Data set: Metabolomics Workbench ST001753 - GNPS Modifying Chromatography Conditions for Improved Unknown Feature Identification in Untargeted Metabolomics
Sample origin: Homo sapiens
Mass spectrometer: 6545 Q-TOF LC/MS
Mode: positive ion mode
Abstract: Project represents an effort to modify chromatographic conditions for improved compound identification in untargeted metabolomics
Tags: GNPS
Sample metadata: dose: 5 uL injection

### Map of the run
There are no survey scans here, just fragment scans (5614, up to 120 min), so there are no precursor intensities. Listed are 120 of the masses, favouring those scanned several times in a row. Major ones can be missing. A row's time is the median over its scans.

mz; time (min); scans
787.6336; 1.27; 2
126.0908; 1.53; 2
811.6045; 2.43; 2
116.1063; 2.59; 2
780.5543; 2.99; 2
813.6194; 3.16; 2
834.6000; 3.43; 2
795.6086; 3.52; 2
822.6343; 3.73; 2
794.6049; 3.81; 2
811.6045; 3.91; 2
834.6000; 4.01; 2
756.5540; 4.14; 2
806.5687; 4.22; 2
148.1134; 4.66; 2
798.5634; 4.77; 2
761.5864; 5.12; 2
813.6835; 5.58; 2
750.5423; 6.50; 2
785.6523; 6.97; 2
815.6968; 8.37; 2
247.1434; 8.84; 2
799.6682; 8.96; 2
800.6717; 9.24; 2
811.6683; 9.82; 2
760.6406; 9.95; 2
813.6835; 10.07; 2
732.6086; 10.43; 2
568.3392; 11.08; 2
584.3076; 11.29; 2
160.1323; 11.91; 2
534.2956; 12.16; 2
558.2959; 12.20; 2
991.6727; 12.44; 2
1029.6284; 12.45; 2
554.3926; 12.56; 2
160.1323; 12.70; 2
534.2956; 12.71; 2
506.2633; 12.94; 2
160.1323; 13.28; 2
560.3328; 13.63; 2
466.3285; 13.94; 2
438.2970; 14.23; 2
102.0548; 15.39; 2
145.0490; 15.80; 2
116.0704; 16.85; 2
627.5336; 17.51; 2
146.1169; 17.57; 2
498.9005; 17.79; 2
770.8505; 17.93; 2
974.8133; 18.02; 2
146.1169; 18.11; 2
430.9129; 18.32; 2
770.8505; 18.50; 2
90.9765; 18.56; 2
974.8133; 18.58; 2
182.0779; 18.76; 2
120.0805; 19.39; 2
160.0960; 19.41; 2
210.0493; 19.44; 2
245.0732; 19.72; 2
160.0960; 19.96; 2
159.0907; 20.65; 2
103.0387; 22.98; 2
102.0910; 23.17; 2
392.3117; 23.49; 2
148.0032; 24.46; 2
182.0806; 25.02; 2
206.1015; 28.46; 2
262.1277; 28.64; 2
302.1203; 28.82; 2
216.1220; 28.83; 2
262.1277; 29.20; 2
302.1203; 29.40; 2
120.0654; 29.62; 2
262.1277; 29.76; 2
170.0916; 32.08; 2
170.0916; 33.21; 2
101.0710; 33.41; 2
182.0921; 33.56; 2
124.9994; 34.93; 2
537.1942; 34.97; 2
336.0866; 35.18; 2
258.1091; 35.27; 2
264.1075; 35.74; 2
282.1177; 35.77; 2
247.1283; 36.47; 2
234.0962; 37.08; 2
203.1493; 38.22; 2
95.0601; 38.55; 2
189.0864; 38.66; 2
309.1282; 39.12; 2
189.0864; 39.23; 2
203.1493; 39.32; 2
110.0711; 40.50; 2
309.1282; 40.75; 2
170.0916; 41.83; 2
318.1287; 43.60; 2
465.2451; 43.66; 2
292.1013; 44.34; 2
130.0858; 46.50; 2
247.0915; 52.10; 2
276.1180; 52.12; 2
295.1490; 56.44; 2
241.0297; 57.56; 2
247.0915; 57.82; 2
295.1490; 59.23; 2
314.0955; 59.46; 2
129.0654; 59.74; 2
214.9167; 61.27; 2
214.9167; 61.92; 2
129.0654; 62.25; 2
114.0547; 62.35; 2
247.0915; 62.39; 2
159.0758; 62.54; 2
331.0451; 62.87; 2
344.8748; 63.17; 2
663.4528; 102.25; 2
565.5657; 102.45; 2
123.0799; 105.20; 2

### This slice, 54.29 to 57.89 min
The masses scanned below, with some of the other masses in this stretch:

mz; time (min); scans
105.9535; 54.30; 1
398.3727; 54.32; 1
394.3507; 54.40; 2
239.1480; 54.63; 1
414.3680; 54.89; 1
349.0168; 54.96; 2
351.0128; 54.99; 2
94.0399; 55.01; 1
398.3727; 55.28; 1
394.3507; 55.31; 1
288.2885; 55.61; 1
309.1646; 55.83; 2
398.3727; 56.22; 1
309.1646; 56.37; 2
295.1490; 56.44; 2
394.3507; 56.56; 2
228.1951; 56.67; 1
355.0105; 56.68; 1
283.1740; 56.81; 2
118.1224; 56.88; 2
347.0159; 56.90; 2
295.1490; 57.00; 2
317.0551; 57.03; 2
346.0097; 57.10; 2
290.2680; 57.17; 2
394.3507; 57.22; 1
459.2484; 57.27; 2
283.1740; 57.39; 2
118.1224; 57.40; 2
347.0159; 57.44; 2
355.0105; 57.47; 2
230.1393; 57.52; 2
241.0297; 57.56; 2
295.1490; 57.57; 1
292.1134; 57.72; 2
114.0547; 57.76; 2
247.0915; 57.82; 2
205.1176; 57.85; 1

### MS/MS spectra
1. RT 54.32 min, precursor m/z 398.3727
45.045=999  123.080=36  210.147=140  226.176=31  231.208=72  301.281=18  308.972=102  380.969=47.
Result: Candidate ion formulas, none certain: C23H48N3O2+ 0.16. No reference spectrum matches.

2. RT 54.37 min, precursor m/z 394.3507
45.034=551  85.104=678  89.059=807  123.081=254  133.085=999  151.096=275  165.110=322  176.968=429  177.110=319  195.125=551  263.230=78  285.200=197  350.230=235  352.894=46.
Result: Tentatively 2-[2-[2-(2-tridecoxyethoxy)ethoxy]ethoxy]ethanol, CCCCCCCCCCCCCOCCOCCOCCOCCO or a related isomer (C21H44O5, [M+NH4]+).
Annotated peaks: 151.096 = C6H15O4+ | 123.081 = C8H11O+ | 45.034 = C2H5O+

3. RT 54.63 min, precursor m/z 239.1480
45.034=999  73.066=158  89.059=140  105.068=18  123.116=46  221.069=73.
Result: C10H23O6+; most likely C10H22O6 as [M+H]+. No structure assigned. Likely class: Organooxygen compounds.
Annotated peaks: 123.116 = C9H15+ | 89.059 = C4H9O2+ | 45.034 = C2H5O+

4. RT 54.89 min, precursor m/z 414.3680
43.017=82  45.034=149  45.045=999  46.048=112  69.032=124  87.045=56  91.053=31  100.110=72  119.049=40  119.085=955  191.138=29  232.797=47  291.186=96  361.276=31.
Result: Candidate ion formulas, none certain: C23H48N3O3+ 0.58. Top candidate: [M+H]+ of C23H47N3O3. Assuming C23H48N3O3+: fragments: 119.085 C9H11+, 45.034 C2H5O+, 43.017 C2H3O+. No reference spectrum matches.

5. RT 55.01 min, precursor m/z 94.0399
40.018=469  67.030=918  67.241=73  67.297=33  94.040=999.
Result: C4H4N3+; most likely C4H3N3 as [M+H]+. No structure assigned.
Chance of each structure for C4H3N3 [M+H]+: 4% 2-(cyanomethylideneamino)acetonitrile, N#CC=NCC#N | 4% 1H-imidazole-5-carbonitrile, N#Cc1cnc[nH]1 | 3% 2-(aminomethylidene)propanedinitrile, N#CC(C#N)=CN | 89% something else
Annotated peaks: 94.040 = C4H4N3+ (precursor) | 67.030 = C3H3N2+ | 40.018 = C2H2N+

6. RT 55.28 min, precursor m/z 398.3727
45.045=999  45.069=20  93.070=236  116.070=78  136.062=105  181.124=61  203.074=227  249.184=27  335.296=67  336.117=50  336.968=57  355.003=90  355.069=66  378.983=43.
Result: Fragments with one fitting formula: 116.070 C5H10NO2+, 93.070 C7H9+. Candidate ion formulas, none certain: C23H48N3O2+ 0.26. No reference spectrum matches.

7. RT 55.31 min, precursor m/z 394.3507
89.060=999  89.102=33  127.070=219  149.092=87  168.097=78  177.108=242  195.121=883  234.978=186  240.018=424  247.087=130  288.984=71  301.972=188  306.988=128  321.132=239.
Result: Ion formula probably C21H48NO5+. The call may need more than this one scan.
Annotated peaks: 195.121 = C8H19O5+

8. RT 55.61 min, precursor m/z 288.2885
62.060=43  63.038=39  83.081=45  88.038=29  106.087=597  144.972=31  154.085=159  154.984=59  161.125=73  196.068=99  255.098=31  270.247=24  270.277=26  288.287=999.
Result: Composition C17H38NO2+; not identified further.
Chance of each structure for C17H34O2 [M+NH4]+: 29% FA 17:0, CCCCCCCCCCCCCCCCC(=O)O | 17% Methyl hexadecanoate, CCCCCCCCCCCCCCCC(=O)OC | 54% something else
Annotated peaks: 288.287 = C17H38NO2+ (precursor) | 270.277 = C17H36NO+ | 106.087 = C4H12NO2+ | 62.060 = C2H8NO+

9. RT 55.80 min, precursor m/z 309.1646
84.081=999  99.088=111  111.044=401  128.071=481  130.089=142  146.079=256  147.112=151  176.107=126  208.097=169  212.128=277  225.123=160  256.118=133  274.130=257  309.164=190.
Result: C12H25N2O7+; most likely C12H24N2O7 as [M+H]+. No structure assigned.
Chance of each structure for C12H24N2O7 [M+H]+: 27% fructosyl-lysine, NC(CCCCNCC(=O)C(O)C(O)C(O)CO)C(=O)O | 6% NCCCCC(NCC1(O)OC(CO)C(O)C1O)C(=O)O | 4% NC(CCCCNC1(CO)OC(CO)C(O)C1O)C(=O)O | 4% NC(CCCCNCC1(O)OCC(O)C(O)C1O)C(=O)O | 3% NCCCCC(NCC(=O)C(O)C(O)C(O)CO)C(=O)O | 56% something else
Annotated peaks: 309.164 = C12H25N2O7+ (precursor) | 274.130 = C12H20NO6+ | 256.118 = C12H18NO5+ | 225.123 = C11H17N2O3+ | 212.128 = C11H18NO3+ | 208.097 = C11H14NO3+ | 176.107 = C11H14NO+ | 147.112 = C6H15N2O2+ | 128.071 = C6H10NO2+ | 111.044 = C6H7O2+ | 84.081 = C5H10N+

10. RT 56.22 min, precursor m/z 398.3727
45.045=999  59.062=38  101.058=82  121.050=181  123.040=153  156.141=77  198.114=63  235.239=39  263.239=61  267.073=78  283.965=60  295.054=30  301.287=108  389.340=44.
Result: Candidate ion formulas, none certain: C23H48N3O2+ 0.16. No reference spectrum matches.

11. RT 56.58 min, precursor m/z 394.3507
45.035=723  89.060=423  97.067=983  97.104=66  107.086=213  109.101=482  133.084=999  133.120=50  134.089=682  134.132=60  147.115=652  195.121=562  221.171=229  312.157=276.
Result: Ion formula probably C21H48NO5+. The call may need more than this one scan. Some main peaks are unassigned, so the spectrum may be mixed.

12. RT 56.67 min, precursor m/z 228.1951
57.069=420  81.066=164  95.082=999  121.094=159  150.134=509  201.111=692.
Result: Composition C13H26NO2+; not identified further. Some main peaks are unassigned, so the spectrum may be mixed.

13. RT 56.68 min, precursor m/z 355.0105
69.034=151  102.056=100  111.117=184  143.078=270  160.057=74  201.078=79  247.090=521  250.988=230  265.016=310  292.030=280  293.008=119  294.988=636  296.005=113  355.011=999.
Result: Neutral losses: C2H4O2 to 294.988. Fragments with one fitting formula: 111.117 C8H15+, 69.034 C4H5O+. Formula: undetermined. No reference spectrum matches.

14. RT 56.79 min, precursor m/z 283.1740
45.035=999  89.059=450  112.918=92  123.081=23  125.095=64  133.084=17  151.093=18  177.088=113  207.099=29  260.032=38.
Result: Tentatively Hexaethylene glycol, OCCOCCOCCOCCOCCOCCO (C12H26O7, [M+H]+). Likely class: Organooxygen compounds.
Chance of each structure for C12H26O7 [M+H]+: 69% Hexaethylene glycol, OCCOCCOCCOCCOCCOCCO | 31% something else
Annotated peaks: 125.095 = C8H13O+ | 89.059 = C4H9O2+ | 45.035 = C2H5O+

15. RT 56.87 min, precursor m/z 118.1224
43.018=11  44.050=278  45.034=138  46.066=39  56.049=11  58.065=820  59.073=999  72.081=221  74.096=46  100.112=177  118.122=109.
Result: [M+H]+ of C6H15NO, probably N,N-Diethylethanolamine, CCN(CC)CCO. Likely class: Organonitrogen compounds.
Chance of each structure for C6H15NO [M+H]+: 80% N,N-Diethylethanolamine, CCN(CC)CCO | 20% something else
Annotated peaks: 118.122 = C6H16NO+ (precursor) | 100.112 = C6H14N+ | 74.096 = C4H12N+ | 72.081 = C4H10N+ | 58.065 = C3H8N+ | 45.034 = C2H5O+ | 44.050 = C2H6N+

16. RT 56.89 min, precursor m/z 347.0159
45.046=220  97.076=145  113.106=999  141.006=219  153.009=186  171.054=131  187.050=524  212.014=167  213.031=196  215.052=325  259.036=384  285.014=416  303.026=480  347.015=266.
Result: Neutral losses: CO2 to 303.026. Fragments with one fitting formula: 113.106 C6H13N2+, 97.076 C5H9N2+. Formula: undetermined. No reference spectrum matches.

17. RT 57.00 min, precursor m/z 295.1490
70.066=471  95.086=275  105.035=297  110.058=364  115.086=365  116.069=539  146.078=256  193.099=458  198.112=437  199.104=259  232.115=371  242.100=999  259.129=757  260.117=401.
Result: Ion formula probably C11H23N2O7+. Another ion of the same compound would help confirm this.
Annotated peaks: 259.129 = C11H19N2O5+ | 198.112 = C10H16NO3+ | 116.069 = C5H10NO2+ | 115.086 = C5H11N2O+ | 95.086 = C7H11+ | 70.066 = C4H8N+

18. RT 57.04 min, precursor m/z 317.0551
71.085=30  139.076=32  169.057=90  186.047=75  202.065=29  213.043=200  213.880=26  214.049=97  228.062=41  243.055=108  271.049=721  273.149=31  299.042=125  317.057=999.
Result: Ion formula probably C13H12F3N2O2S+. A better scan would help confirm this.
Chance of each structure for C13H11F3N2O2S [M+H]+: 26% CC(C(=O)O)c1ccc(Nc2nc(C(F)(F)F)cs2)cc1 | 74% something else
Annotated peaks: 317.057 = C13H12F3N2O2S+ (precursor) | 271.049 = C12H10F3N2S+ | 228.062 = C11H9F3NO+ | 202.065 = C12H9FNO+ | 139.076 = C8H11O2+ | 71.085 = C5H11+

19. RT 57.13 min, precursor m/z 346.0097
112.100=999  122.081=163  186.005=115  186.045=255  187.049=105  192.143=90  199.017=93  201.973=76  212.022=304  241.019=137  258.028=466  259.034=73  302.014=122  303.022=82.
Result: Fragments with one fitting formula: 122.081 C4H12NO3+. Formula: undetermined. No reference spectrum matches.

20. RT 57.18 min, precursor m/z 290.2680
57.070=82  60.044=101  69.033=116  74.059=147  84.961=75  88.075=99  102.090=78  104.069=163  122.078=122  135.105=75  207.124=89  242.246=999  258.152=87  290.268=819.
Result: Ion formula probably C16H36NO3+.
Annotated peaks: 290.268 = C16H36NO3+ (precursor) | 242.246 = C15H32NO+ | 104.069 = C4H10NO2+ | 102.090 = C5H12NO+ | 88.075 = C4H10NO+ | 74.059 = C3H8NO+ | 69.033 = C4H5O+ | 60.044 = C2H6NO+ | 57.070 = C4H9+

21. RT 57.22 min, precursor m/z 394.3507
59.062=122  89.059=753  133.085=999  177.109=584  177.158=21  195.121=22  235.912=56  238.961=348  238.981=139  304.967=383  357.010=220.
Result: Ion formula probably C21H48NO5+. The call may need more than this one scan.

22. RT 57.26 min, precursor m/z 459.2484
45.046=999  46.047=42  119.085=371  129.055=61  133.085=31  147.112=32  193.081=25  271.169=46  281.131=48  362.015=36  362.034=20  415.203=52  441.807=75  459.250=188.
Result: Fragments with one fitting formula: 129.055 C6H9O3+, 119.085 C9H11+. Candidate ion formulas, none certain: C25H35N2O6+ 0.20. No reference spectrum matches.

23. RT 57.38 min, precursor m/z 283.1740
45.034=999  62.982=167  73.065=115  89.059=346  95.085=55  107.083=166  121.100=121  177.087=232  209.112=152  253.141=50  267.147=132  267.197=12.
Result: Tentatively Hexaethylene glycol, OCCOCCOCCOCCOCCOCCO (C12H26O7, [M+H]+). Likely class: Organooxygen compounds.
Chance of each structure for C12H26O7 [M+H]+: 65% Hexaethylene glycol, OCCOCCOCCOCCOCCOCCO | 35% something else
Annotated peaks: 121.100 = C9H13+ | 95.085 = C7H11+ | 89.059 = C4H9O2+ | 73.065 = C4H9O+ | 45.034 = C2H5O+

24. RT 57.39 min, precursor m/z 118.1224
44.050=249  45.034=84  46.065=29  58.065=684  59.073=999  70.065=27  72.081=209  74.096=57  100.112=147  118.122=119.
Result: [M+H]+ of C6H15NO, probably N,N-Diethylethanolamine, CCN(CC)CCO. Likely class: Organonitrogen compounds.
Chance of each structure for C6H15NO [M+H]+: 80% N,N-Diethylethanolamine, CCN(CC)CCO | 20% something else
Annotated peaks: 118.122 = C6H16NO+ (precursor) | 100.112 = C6H14N+ | 74.096 = C4H12N+ | 72.081 = C4H10N+ | 58.065 = C3H8N+ | 45.034 = C2H5O+ | 44.050 = C2H6N+

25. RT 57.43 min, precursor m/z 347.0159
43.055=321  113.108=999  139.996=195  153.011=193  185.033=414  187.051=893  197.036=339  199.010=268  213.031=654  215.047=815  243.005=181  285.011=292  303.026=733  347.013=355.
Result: Neutral losses: CO2 to 303.026. Fragments with one fitting formula: 113.108 C6H13N2+, 43.055 C3H7+. Formula: undetermined. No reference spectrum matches.

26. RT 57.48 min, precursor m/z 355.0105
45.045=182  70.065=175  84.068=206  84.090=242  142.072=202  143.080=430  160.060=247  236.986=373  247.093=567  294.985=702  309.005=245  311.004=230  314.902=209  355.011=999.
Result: Neutral losses: CH2O2 to 309.005. Fragments with one fitting formula: 70.065 C4H8N+. Often a marker: 70.065 (proline immonium); isomers are possible. Formula: undetermined. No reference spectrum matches.

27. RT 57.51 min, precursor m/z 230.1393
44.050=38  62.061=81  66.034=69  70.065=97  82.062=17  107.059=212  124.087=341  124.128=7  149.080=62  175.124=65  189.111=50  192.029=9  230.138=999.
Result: Ion formula probably C12H16N5+.
Annotated peaks: 230.138 = C12H16N5+ (precursor) | 124.087 = C6H10N3+ | 107.059 = C6H7N2+ | 70.065 = C4H8N+ | 66.034 = C4H4N+ | 44.050 = C2H6N+

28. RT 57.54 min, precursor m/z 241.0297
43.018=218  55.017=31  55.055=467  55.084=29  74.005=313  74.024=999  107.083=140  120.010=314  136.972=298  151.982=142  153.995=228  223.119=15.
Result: [M+H]+ of C6H12N2O4S2: Cystine, NC(CSSCC(N)C(=O)O)C(=O)O. Likely class: Carboxylic acids and derivatives.
Chance of each structure for C6H12N2O4S2 [M+H]+: 91% Cystine, NC(CSSCC(N)C(=O)O)C(=O)O | 9% something else
Annotated peaks: 153.995 = C6H4NO2S+ | 136.972 = C3H5O2S2+ | 120.010 = C3H6NO2S+ | 74.024 = C2H4NO2+ | 74.005 = C2H4NS+ | 55.055 = C4H7+ | 43.018 = C2H3O+

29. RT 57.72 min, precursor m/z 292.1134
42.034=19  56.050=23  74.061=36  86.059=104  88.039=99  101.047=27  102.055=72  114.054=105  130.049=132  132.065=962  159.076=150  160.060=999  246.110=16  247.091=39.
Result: Tentatively NC(=O)CN(CCN(CC(=O)O)CC(=O)O)CC(=O)O (C10H17N3O7, [M+H]+). Likely class: Carboxylic acids and derivatives.
Chance of each structure for C10H17N3O7 [M+H]+: 69% NC(=O)CN(CCN(CC(=O)O)CC(=O)O)CC(=O)O | 31% something else
Annotated peaks: 160.060 = C6H10NO4+ | 159.076 = C6H11N2O3+ | 132.065 = C5H10NO3+ | 130.049 = C5H8NO3+ | 114.054 = C5H8NO2+ | 102.055 = C4H8NO2+ | 88.039 = C3H6NO2+ | 86.059 = C4H8NO+

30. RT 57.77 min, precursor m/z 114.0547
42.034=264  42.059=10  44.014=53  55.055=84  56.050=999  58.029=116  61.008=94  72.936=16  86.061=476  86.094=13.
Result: Composition C5H8NO2+; not identified further. Possibly formed in the source.
Annotated peaks: 86.061 = C4H8NO+ | 58.029 = C2H4NO+ | 56.050 = C3H6N+ | 55.055 = C4H7+ | 44.014 = CH2NO+ | 42.034 = C2H4N+

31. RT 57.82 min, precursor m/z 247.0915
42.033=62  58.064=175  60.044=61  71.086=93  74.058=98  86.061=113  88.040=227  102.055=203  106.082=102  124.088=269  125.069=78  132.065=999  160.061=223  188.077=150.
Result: C9H15N2O6+; most likely C9H14N2O6 as [M+H]+. No structure assigned. Likely class: Carboxylic acids and derivatives.
Chance of each structure: 17% O=C(O)CN(CO)CCN(CC(=O)O)CC(=O)O as [M+H-H2O]+ | 11% O=C(O)CN(CCN1COC(=O)C1)CC(=O)O as [M+H]+ (in silico) | 4% C=[N+](CCN(CC(=O)O)CC(=O)O)CC(=O)O as [M]+ | 68% something else
Annotated peaks: 160.061 = C6H10NO4+ | 132.065 = C5H10NO3+ | 102.055 = C4H8NO2+ | 88.040 = C3H6NO2+ | 71.086 = C5H11+ | 60.044 = C2H6NO+ | 58.064 = C3H8N+ | 42.033 = C2H4N+

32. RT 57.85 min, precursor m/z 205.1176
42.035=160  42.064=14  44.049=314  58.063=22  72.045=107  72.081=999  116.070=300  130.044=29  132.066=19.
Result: C8H17N2O4+; most likely C8H16N2O4 as [M+H]+. No structure assigned. Likely class: Carboxylic acids and derivatives.
Annotated peaks: 116.070 = C5H10NO2+ | 72.081 = C4H10N+ | 72.045 = C3H6NO+ | 44.049 = C2H6N+

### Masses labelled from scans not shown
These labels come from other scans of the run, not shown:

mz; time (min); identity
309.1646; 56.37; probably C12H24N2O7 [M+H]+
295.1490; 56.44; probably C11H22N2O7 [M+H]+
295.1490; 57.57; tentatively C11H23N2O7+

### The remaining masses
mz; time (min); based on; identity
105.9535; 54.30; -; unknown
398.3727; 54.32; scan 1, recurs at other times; unknown (perhaps background, or a peak's tail)
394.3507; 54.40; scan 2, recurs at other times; tentatively 2-[2-[2-(2-tridecoxyethoxy)ethoxy]ethoxy]ethanol or an isomer, C21H44O5 [M+NH4]+, usually a lab contaminant (perhaps background, or a peak's tail)
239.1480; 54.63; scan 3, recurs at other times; probably C10H22O6 [M+H]+ (perhaps background, or a peak's tail)
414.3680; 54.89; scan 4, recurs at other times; unknown (perhaps background, or a peak's tail)
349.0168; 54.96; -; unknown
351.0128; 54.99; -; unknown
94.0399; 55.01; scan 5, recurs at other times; probably C4H3N3 [M+H]+ (perhaps background, or a peak's tail)
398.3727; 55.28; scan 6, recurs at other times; unknown (perhaps background, or a peak's tail)
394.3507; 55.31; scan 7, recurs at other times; tentatively C21H48NO5+ (perhaps background, or a peak's tail)
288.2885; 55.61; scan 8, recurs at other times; C17H38NO2+ (perhaps background, or a peak's tail)
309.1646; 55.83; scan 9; probably C12H24N2O7 [M+H]+
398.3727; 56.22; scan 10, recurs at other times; unknown (perhaps background, or a peak's tail)
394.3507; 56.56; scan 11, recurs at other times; tentatively C21H48NO5+ (the spectrum may be mixed) (perhaps background, or a peak's tail)
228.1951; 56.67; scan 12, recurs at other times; probably C13H26NO2+ (the spectrum may be mixed) (perhaps background, or a peak's tail)
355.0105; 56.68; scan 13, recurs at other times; unknown (perhaps background, or a peak's tail)
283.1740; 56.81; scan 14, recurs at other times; tentatively Hexaethylene glycol, C12H26O7 [M+H]+, usually a lab contaminant (perhaps background, or a peak's tail)
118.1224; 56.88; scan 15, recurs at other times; likely N,N-Diethylethanolamine, C6H15NO [M+H]+, usually a lab contaminant (perhaps background, or a peak's tail)
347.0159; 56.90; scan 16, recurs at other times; unknown (perhaps background, or a peak's tail)
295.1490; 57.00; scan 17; tentatively C11H23N2O7+
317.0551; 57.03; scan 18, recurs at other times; tentatively C13H12F3N2O2S+ (perhaps background, or a peak's tail)
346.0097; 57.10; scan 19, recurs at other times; unknown (perhaps background, or a peak's tail)
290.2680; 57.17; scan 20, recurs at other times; tentatively C16H36NO3+ (perhaps background, or a peak's tail)
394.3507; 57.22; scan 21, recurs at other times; tentatively C21H48NO5+ (perhaps background, or a peak's tail)
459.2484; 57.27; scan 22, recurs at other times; unknown (perhaps background, or a peak's tail)
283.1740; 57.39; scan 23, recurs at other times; tentatively Hexaethylene glycol, C12H26O7 [M+H]+, usually a lab contaminant (perhaps background, or a peak's tail)
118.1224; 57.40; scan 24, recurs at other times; likely N,N-Diethylethanolamine, C6H15NO [M+H]+, usually a lab contaminant (perhaps background, or a peak's tail)
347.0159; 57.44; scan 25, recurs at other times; unknown (perhaps background, or a peak's tail)
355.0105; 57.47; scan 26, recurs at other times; unknown (perhaps background, or a peak's tail)
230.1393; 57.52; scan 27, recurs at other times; tentatively C12H16N5+ (perhaps background, or a peak's tail)
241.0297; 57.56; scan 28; Cystine, C6H12N2O4S2 [M+H]+
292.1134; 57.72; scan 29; tentatively NC(=O)CN(CCN(CC(=O)O)CC(=O)O)CC(=O)O, C10H17N3O7 [M+H]+, usually a lab contaminant
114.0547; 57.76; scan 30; C5H8NO2+
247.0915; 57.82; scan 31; probably C9H14N2O6 [M+H]+
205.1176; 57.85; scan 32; probably C8H16N2O4 [M+H]+